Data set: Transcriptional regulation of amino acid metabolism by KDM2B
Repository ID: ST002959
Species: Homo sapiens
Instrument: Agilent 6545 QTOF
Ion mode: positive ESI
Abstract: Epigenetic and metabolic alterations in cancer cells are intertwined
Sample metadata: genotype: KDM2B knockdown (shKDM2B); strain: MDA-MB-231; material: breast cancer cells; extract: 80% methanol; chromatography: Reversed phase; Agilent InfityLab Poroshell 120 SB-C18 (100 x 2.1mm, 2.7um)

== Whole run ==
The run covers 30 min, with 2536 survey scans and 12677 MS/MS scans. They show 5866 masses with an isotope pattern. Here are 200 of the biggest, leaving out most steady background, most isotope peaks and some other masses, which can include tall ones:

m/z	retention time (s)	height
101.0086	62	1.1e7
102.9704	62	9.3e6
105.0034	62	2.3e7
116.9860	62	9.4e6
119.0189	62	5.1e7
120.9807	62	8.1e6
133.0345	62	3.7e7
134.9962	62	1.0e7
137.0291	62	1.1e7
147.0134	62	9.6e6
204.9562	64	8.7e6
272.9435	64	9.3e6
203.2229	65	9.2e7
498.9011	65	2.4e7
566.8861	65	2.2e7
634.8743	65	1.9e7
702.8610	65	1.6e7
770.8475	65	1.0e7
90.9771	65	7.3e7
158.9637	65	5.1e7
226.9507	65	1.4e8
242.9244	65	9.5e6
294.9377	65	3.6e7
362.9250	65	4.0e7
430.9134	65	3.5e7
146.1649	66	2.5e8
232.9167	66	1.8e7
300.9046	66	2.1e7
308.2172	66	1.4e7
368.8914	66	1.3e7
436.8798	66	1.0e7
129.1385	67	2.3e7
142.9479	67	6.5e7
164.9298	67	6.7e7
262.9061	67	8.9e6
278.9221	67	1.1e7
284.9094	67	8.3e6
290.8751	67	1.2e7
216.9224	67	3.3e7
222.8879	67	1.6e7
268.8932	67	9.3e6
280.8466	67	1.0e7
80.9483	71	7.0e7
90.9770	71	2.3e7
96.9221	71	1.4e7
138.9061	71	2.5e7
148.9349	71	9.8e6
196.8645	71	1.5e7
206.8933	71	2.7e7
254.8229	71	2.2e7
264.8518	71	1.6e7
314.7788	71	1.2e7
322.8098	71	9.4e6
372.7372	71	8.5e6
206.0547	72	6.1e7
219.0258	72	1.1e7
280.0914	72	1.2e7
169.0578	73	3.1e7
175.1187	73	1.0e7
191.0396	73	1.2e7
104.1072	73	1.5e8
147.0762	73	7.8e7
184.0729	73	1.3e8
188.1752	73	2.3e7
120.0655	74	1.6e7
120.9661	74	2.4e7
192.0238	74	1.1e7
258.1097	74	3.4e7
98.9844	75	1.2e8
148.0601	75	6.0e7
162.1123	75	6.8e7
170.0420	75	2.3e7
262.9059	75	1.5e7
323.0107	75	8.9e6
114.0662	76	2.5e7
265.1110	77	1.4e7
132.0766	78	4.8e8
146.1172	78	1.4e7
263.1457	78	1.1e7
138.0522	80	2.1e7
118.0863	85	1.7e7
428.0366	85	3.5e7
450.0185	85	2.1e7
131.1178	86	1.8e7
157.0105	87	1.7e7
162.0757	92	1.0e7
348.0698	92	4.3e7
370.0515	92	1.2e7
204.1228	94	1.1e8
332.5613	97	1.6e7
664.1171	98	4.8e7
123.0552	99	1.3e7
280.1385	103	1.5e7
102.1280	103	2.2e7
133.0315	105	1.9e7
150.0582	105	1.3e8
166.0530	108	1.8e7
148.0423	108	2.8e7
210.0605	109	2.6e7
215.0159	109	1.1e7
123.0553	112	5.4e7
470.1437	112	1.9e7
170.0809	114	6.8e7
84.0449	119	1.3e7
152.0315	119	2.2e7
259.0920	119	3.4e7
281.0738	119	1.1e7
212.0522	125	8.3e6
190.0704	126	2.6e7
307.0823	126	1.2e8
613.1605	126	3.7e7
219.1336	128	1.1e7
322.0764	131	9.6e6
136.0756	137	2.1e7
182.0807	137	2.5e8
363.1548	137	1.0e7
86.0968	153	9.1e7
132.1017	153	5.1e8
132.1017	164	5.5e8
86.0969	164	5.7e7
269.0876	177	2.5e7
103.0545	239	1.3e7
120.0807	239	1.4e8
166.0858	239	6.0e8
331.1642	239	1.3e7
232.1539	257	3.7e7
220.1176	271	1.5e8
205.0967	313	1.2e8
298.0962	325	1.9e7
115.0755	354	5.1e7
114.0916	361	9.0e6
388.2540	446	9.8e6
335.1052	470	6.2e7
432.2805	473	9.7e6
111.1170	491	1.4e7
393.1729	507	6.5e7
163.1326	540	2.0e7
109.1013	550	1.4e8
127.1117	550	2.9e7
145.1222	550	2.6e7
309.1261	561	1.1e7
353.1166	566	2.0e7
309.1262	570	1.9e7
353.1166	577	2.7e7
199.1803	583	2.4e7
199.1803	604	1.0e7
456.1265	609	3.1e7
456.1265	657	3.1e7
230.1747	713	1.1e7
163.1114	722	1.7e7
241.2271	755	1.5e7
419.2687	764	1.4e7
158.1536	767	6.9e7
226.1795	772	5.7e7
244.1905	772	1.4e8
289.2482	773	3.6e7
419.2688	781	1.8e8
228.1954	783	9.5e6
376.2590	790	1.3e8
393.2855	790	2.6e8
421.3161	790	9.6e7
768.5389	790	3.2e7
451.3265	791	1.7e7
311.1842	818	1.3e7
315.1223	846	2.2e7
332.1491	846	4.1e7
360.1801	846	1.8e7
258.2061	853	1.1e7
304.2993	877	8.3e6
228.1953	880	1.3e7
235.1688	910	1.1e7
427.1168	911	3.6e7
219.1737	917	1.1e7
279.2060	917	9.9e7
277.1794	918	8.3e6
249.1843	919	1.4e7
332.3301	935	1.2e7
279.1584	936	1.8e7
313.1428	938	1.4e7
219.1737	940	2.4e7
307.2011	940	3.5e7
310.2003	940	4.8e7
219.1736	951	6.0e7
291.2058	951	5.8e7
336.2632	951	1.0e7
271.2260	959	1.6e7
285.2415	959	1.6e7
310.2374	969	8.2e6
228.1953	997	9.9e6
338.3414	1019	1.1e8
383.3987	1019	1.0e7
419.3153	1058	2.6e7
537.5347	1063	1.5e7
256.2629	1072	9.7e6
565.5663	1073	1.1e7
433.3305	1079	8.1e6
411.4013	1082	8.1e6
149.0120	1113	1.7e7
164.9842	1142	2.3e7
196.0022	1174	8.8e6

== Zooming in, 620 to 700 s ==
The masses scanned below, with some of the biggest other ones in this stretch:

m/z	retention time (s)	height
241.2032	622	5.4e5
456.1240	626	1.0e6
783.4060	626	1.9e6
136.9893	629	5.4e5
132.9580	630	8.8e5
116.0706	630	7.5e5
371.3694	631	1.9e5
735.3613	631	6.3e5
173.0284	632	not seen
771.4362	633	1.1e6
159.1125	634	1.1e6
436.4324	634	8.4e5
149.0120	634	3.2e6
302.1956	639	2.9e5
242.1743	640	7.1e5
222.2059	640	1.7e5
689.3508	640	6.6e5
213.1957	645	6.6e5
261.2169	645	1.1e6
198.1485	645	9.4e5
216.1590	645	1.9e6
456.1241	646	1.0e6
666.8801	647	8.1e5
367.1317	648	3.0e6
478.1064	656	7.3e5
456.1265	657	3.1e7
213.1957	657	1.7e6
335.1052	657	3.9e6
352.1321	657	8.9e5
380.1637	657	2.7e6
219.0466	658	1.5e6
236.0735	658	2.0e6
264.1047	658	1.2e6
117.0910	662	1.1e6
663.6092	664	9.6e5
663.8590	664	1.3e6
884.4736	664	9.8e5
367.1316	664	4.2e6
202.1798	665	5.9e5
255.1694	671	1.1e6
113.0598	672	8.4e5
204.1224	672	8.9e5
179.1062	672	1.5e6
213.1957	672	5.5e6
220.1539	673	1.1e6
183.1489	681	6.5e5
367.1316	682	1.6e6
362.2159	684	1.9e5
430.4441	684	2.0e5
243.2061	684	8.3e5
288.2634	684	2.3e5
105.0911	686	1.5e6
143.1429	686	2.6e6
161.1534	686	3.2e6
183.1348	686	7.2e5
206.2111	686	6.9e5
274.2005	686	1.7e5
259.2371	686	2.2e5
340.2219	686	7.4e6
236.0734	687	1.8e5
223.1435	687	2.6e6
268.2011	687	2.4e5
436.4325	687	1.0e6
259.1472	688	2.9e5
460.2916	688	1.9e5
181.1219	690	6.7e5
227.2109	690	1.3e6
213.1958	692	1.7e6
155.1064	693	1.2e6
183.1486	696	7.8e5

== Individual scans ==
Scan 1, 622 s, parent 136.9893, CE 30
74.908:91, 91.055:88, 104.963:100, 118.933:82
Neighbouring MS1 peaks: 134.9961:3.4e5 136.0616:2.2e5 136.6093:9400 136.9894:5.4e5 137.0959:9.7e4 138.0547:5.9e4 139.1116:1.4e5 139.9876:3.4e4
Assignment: Likely inorganic or metal-containing ion.

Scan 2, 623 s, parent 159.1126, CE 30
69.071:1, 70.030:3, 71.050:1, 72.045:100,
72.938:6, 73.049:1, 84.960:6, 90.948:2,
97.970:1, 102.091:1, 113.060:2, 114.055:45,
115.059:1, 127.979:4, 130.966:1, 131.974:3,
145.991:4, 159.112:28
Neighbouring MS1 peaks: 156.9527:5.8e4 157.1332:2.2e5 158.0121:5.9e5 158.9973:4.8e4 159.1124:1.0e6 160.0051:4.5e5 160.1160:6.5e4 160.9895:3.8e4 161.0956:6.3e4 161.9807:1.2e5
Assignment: [M+H]+ of C7H14N2O2; best candidate, uncertain: N,N-dimethylmorpholine-4-carboxamide, CN(C)C(=O)N1CCOCC1.
Peaks:
  72.045: C3H6NO+ (C4H9NO lost)
  114.055: C5H8NO2+ (C2H7N lost)
  159.112: C7H15N2O2+ (precursor)
Candidates for C7H14N2O2 [M+H]+, with the chance of each:
  N,N-dimethylmorpholine-4-carboxamide, CN(C)C(=O)N1CCOCC1 (0.55)
  none of these (0.45)

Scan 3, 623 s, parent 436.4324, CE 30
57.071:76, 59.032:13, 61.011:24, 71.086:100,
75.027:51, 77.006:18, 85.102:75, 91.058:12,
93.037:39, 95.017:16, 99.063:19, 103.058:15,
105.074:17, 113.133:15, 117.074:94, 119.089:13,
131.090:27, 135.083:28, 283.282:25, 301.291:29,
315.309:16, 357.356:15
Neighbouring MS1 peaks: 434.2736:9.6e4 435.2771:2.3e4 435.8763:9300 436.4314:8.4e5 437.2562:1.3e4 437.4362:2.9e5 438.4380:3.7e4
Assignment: Fragments with one fitting formula: 113.133 C8H17+, 85.102 C6H13+, 71.086 C5H11+.

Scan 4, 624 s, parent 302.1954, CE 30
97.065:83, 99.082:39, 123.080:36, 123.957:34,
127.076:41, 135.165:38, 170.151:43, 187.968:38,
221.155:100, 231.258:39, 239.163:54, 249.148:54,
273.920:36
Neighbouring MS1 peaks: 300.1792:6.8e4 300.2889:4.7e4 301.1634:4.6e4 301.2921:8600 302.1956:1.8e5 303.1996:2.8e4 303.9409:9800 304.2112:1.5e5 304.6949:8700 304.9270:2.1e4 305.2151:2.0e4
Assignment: Composition C15H28NO5+; not identified further.

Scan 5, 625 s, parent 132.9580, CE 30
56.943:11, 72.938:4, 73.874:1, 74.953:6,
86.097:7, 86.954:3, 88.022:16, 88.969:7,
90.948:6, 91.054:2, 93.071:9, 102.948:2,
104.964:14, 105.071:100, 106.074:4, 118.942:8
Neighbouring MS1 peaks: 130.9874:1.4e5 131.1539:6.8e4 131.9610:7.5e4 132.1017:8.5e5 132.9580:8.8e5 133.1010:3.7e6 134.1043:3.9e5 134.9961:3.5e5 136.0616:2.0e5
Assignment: Unknown. The spectrum may be mixed.

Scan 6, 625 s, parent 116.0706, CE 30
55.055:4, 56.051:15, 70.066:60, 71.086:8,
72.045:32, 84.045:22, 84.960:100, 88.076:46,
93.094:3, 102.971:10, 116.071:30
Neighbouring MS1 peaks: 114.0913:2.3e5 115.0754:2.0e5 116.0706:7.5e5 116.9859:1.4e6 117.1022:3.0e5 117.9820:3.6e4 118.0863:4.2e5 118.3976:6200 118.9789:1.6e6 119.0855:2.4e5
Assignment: Ion C5H10NO2+, likely [M+H]+ of C5H9NO2; structure open. This scan alone may not settle the call.
Peaks:
  55.055: C4H7+ (CH3NO2 lost)
  70.066: C4H8N+ (CH2O2 lost)
  72.045: C3H6NO+ (C2H4O lost)
  84.045: C4H6NO+ (CH4O lost)
  88.076: C4H10NO+ (CO lost)
  116.071: C5H10NO2+ (precursor)

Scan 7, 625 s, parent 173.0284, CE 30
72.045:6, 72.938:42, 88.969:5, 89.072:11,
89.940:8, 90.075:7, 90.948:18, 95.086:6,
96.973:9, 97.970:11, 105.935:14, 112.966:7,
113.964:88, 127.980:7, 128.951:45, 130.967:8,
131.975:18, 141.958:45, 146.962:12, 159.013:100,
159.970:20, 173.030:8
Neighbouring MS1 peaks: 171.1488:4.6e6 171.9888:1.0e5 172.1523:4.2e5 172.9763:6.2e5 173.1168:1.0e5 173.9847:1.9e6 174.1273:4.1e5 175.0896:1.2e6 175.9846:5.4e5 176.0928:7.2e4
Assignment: Likely inorganic or metal-containing ion.

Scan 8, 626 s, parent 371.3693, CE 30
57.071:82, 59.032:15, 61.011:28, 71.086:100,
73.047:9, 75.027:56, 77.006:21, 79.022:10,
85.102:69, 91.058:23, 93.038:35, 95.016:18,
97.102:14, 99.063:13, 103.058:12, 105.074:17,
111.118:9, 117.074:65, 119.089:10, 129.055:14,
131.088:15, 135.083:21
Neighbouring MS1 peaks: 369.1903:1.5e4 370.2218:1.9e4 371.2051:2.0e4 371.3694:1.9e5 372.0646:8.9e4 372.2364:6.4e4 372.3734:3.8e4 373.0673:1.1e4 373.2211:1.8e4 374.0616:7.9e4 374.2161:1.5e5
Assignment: Fragments with one fitting formula: 129.055 C6H9O3+, 97.102 C7H13+, 85.102 C6H13+, 71.086 C5H11+.

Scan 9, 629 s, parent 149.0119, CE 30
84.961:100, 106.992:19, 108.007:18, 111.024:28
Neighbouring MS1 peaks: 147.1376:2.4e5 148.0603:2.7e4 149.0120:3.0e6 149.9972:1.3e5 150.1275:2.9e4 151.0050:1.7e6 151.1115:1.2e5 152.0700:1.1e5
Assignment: Likely inorganic or metal-containing ion. This scan alone may not settle the call.

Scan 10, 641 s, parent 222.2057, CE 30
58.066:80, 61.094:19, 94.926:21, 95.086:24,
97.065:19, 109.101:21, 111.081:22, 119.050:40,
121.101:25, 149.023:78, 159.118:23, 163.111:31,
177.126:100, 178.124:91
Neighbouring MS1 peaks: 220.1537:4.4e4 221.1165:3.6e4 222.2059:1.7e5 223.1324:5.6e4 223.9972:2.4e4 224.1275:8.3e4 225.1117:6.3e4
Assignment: No annotation.

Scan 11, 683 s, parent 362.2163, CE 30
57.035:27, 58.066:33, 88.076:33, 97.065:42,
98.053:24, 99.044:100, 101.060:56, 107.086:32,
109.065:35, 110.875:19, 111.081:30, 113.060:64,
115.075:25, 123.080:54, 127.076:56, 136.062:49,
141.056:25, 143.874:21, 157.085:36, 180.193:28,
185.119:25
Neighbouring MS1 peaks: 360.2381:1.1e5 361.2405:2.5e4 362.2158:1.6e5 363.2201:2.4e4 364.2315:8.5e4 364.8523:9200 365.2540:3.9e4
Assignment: Ion formula probably C17H32NO7+.
Peaks:
  57.035: C3H5O+
  58.066: C3H8N+
  88.076: C4H10NO+
  97.065: C6H9O+
  99.044: C5H7O2+
  101.060: C5H9O2+
  107.086: C8H11+
  109.065: C7H9O+
  111.081: C7H11O+
  113.060: C6H9O2+
  115.075: C6H11O2+
  123.080: C8H11O+
  127.076: C7H11O2+
Candidates for C17H28O7 [M+NH4]+, with the chance of each:
  Monic acid A, CC(=CC(=O)O)CC1OCC(CC2OC2C(C)C(C)O)C(O)C1O (0.13)
  none of these (0.87)

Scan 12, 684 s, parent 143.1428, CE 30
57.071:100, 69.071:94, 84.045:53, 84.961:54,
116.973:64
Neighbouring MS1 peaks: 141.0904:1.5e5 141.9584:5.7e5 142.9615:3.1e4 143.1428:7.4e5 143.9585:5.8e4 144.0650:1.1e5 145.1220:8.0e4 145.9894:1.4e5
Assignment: Ion C9H19O+, likely [M+H]+ of C9H18O; structure open. This scan alone may not settle the call.
Peaks:
  57.071: C4H9+ (C5H10O lost)
  69.071: C5H9+ (C4H10O lost)

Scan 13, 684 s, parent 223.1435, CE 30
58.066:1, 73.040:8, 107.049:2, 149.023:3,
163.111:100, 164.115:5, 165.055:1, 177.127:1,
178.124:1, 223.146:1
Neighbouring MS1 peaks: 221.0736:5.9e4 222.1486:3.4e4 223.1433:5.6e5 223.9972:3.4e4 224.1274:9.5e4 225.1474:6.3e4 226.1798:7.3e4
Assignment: Ion formula probably C12H19N2O2+. This spectrum alone may not be enough to confirm it.

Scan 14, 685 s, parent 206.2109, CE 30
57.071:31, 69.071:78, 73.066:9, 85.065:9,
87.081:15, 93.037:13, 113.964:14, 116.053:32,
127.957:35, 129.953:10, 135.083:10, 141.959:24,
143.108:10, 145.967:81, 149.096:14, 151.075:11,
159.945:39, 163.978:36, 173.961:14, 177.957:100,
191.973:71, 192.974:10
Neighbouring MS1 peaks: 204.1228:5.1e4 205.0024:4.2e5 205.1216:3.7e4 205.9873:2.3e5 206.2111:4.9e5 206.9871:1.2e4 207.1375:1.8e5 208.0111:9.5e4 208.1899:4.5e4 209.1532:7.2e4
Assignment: Ion C11H28NO2+, likely [M+NH4]+ of C11H24O2; structure open. Much of the strong signal is not assigned to this ion.

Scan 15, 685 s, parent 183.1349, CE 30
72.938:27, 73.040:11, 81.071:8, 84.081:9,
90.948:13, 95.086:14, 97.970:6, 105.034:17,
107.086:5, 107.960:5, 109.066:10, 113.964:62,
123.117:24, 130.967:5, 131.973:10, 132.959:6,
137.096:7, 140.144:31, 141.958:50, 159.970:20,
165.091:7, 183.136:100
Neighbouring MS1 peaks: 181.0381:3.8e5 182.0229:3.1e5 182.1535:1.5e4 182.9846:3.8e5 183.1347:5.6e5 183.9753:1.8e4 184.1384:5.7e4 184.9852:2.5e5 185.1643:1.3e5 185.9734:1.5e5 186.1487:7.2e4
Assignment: No annotation.

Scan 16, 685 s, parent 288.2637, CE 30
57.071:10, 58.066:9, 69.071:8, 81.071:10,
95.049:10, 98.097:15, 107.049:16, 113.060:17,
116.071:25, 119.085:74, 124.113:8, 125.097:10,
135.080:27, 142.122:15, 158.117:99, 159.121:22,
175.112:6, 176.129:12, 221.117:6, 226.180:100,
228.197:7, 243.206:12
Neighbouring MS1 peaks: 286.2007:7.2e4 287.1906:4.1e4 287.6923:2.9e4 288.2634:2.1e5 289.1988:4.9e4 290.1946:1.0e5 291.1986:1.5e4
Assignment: Fragments with one fitting formula: 116.071 C5H10NO2+, 98.097 C6H12N+, 81.071 C6H9+, 69.071 C5H9+.

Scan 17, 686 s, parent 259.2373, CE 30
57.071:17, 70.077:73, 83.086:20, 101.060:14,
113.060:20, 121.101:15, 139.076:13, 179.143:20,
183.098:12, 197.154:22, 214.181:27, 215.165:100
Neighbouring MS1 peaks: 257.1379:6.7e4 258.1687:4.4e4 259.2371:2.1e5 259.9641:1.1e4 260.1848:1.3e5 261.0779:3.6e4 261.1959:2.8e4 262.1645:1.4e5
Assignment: Losses from the precursor: C2H7N to 214.181. Fragments with one fitting formula: 101.060 C5H9O2+, 83.086 C6H11+, 57.071 C4H9+.

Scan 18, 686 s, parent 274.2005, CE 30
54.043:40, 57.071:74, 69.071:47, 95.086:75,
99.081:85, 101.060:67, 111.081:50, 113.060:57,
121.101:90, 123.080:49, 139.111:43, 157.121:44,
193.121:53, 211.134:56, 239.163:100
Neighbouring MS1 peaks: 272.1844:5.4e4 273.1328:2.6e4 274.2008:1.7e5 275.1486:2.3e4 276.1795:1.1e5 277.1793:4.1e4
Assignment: Ion formula probably C14H28NO4+.
Peaks:
  57.071: C4H9+
  69.071: C5H9+
  95.086: C7H11+ (C7H17NO4 lost)
  99.081: C6H11O+ (C8H17NO3 lost)
  101.060: C5H9O2+ (C9H19NO2 lost)
  111.081: C7H11O+ (C7H17NO3 lost)
  113.060: C6H9O2+ (C8H19NO2 lost)
  121.101: C9H13+
  123.080: C8H11O+
  139.111: C9H15O+ (C5H13NO3 lost)
  211.134: C12H19O3+

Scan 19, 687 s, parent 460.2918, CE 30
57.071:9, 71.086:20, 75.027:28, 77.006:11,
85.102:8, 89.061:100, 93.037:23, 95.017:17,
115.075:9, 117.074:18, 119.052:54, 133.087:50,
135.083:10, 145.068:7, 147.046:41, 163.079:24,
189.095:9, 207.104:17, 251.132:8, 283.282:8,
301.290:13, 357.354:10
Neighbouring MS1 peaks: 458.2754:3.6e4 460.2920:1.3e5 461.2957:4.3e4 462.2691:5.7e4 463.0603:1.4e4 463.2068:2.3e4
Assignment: Fragments with one fitting formula: 133.087 C6H13O3+, 89.061 C4H9O2+, 85.102 C6H13+, 71.086 C5H11+.

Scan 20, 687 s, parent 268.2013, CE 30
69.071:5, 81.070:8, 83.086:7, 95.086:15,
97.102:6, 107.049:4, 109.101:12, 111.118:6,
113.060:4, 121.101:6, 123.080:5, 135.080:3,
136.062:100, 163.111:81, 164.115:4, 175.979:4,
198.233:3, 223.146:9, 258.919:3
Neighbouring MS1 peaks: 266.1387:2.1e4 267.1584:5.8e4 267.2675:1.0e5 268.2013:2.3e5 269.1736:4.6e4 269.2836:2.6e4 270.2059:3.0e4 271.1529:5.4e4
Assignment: Fragments with one fitting formula: 121.101 C9H13+, 111.118 C8H15+, 109.101 C8H13+, 97.102 C7H13+, 95.086 C7H11+, 83.086 C6H11+, 81.070 C6H9+, 69.071 C5H9+.

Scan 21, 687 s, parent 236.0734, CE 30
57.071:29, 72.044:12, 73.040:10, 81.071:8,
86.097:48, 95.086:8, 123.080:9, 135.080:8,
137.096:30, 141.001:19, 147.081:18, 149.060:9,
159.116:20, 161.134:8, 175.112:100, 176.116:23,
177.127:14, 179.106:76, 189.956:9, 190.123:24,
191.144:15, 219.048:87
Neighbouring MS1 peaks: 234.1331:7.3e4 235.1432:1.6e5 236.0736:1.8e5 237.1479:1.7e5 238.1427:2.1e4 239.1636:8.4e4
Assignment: Composition C12H14NO2S+; not identified further. Another ion of the same compound would help confirm this.

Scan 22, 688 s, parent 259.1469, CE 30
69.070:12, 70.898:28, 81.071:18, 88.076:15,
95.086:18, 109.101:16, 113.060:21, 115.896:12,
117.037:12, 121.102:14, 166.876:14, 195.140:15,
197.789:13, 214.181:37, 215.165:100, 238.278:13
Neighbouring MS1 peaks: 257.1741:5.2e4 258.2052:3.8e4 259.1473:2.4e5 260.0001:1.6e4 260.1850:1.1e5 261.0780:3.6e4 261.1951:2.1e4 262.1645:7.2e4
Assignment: Fragments with one fitting formula: 113.060 C6H9O2+, 109.101 C8H13+, 95.086 C7H11+, 88.076 C4H10NO+, 81.071 C6H9+, 69.070 C5H9+.

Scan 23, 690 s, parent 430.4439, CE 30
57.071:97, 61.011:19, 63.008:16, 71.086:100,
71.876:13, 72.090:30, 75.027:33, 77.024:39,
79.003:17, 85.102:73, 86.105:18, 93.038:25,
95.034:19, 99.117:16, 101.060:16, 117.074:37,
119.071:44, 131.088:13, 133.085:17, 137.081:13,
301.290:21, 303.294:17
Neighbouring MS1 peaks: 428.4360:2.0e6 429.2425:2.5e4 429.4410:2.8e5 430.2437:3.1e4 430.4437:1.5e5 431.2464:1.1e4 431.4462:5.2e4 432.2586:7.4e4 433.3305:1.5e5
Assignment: Fragments with one fitting formula: 137.081 C5H13O4+, 119.071 C5H11O3+, 101.060 C5H9O2+, 99.117 C7H15+, 85.102 C6H13+, 77.024 C2H5O3+, 71.086 C5H11+.

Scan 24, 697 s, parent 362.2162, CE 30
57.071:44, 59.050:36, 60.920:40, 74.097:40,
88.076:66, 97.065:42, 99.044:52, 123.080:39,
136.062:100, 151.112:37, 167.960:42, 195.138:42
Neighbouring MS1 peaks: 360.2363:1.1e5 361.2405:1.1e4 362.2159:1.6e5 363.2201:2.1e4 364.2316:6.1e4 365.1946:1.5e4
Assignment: Ion formula probably C17H32NO7+. This scan alone may not settle the call.
Peaks:
  57.071: C4H9+
  59.050: C3H7O+
  74.097: C4H12N+
  88.076: C4H10NO+
  97.065: C6H9O+
  99.044: C5H7O2+
  123.080: C8H11O+
  151.112: C10H15O+
  195.138: C12H19O2+ (C5H13NO5 lost)

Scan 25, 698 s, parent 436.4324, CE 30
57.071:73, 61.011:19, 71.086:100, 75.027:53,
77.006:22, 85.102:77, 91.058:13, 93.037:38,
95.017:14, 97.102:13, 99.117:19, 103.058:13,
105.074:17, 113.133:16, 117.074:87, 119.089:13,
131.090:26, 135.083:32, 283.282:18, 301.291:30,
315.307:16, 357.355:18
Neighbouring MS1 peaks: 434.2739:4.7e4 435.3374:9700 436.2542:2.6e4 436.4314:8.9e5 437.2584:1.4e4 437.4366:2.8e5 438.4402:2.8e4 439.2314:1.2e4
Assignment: Fragments with one fitting formula: 113.133 C8H17+, 99.117 C7H15+, 97.102 C7H13+, 85.102 C6H13+, 71.086 C5H11+.

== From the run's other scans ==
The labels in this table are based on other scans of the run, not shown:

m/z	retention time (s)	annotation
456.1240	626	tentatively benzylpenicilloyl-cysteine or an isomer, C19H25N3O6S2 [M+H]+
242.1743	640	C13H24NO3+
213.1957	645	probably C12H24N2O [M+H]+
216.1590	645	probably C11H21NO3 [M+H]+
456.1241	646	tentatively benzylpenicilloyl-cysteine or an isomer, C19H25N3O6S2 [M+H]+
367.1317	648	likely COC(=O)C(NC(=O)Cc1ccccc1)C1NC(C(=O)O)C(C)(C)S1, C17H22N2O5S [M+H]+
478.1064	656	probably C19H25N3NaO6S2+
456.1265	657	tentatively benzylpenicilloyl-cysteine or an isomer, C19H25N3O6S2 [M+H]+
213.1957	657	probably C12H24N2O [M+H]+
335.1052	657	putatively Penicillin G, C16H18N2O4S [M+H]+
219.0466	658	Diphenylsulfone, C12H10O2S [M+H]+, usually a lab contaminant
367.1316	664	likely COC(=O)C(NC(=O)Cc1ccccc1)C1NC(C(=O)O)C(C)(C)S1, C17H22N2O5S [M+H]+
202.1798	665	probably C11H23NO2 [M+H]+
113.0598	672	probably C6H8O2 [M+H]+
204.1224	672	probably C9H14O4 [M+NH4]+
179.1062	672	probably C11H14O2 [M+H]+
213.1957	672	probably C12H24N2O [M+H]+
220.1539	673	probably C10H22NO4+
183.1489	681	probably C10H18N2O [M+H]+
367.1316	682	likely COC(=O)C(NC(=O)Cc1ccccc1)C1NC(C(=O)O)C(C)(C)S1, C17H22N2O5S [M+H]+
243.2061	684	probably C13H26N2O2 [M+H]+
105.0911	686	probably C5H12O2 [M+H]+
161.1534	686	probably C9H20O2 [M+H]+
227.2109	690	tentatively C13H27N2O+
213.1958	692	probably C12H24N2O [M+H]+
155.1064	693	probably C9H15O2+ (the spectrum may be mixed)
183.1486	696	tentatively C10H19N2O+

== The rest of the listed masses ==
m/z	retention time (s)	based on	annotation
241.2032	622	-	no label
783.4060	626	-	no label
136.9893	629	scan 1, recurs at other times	probably an inorganic or metal-containing ion (perhaps background, or a peak's tail)
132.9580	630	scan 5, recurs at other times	no label (perhaps background, or a peak's tail)
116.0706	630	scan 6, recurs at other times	probably C5H9NO2 [M+H]+ (perhaps background, or a peak's tail)
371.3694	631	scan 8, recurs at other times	no label (perhaps background, or a peak's tail)
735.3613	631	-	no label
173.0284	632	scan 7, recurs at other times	probably an inorganic or metal-containing ion (not in the survey scan, so doubtful) (perhaps background, or a peak's tail)
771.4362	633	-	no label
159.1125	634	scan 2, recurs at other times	tentatively N,N-dimethylmorpholine-4-carboxamide, C7H14N2O2 [M+H]+ (perhaps background, or a peak's tail)
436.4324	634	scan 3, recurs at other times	no label (perhaps background, or a peak's tail)
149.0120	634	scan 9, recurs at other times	probably an inorganic or metal-containing ion (perhaps background, or a peak's tail)
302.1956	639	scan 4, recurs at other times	probably C15H28NO5+ (perhaps background, or a peak's tail)
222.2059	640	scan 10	no label
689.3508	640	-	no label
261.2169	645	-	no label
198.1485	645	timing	probably [M+H-H2O]+ of the molecule that gives 216.1590 (C11H21NO3)
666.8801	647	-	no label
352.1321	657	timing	probably [M+NH4]+ of the molecule that gives 335.1052 (putatively Penicillin G)
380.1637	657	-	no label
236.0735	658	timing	probably [M+NH4]+ of the molecule that gives 219.0466 (Diphenylsulfone), usually a lab contaminant
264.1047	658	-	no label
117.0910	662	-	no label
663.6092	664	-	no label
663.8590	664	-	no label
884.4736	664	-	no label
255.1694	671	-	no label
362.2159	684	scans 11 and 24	tentatively C17H32NO7+
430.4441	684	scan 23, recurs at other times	no label (perhaps background, or a peak's tail)
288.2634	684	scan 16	no label
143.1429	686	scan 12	probably C9H18O [M+H]+
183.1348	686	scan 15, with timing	probably [M+Na]+ of the molecule that gives 161.1534 (C9H20O2)
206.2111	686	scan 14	probably C11H24O2 [M+NH4]+ (the spectrum may be mixed)
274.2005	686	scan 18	tentatively C14H28NO4+
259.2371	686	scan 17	no label
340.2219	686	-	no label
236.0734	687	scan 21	probably C12H14NO2S+
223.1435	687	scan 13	tentatively C12H19N2O2+
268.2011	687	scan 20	no label
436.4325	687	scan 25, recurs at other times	no label (perhaps background, or a peak's tail)
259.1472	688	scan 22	no label
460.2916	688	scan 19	no label
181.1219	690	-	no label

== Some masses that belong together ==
- At 645 s, 2 masses probably come from one molecule, C11H21NO3: 216.1590 [M+H]+ and 198.1485 [M+H-H2O]+.
- At 657 s, 2 masses probably come from one molecule, putatively Penicillin G (C16H18N2O4S): 335.1052 [M+H]+ and 352.1321 [M+NH4]+.
- At 658 s, 2 masses probably come from one molecule, Diphenylsulfone (C12H10O2S), usually a lab contaminant: 219.0466 [M+H]+ and 236.0735 [M+NH4]+.
- At 686 s, 2 masses probably come from one molecule, C9H20O2: 161.1534 [M+H]+ and 183.1348 [M+Na]+.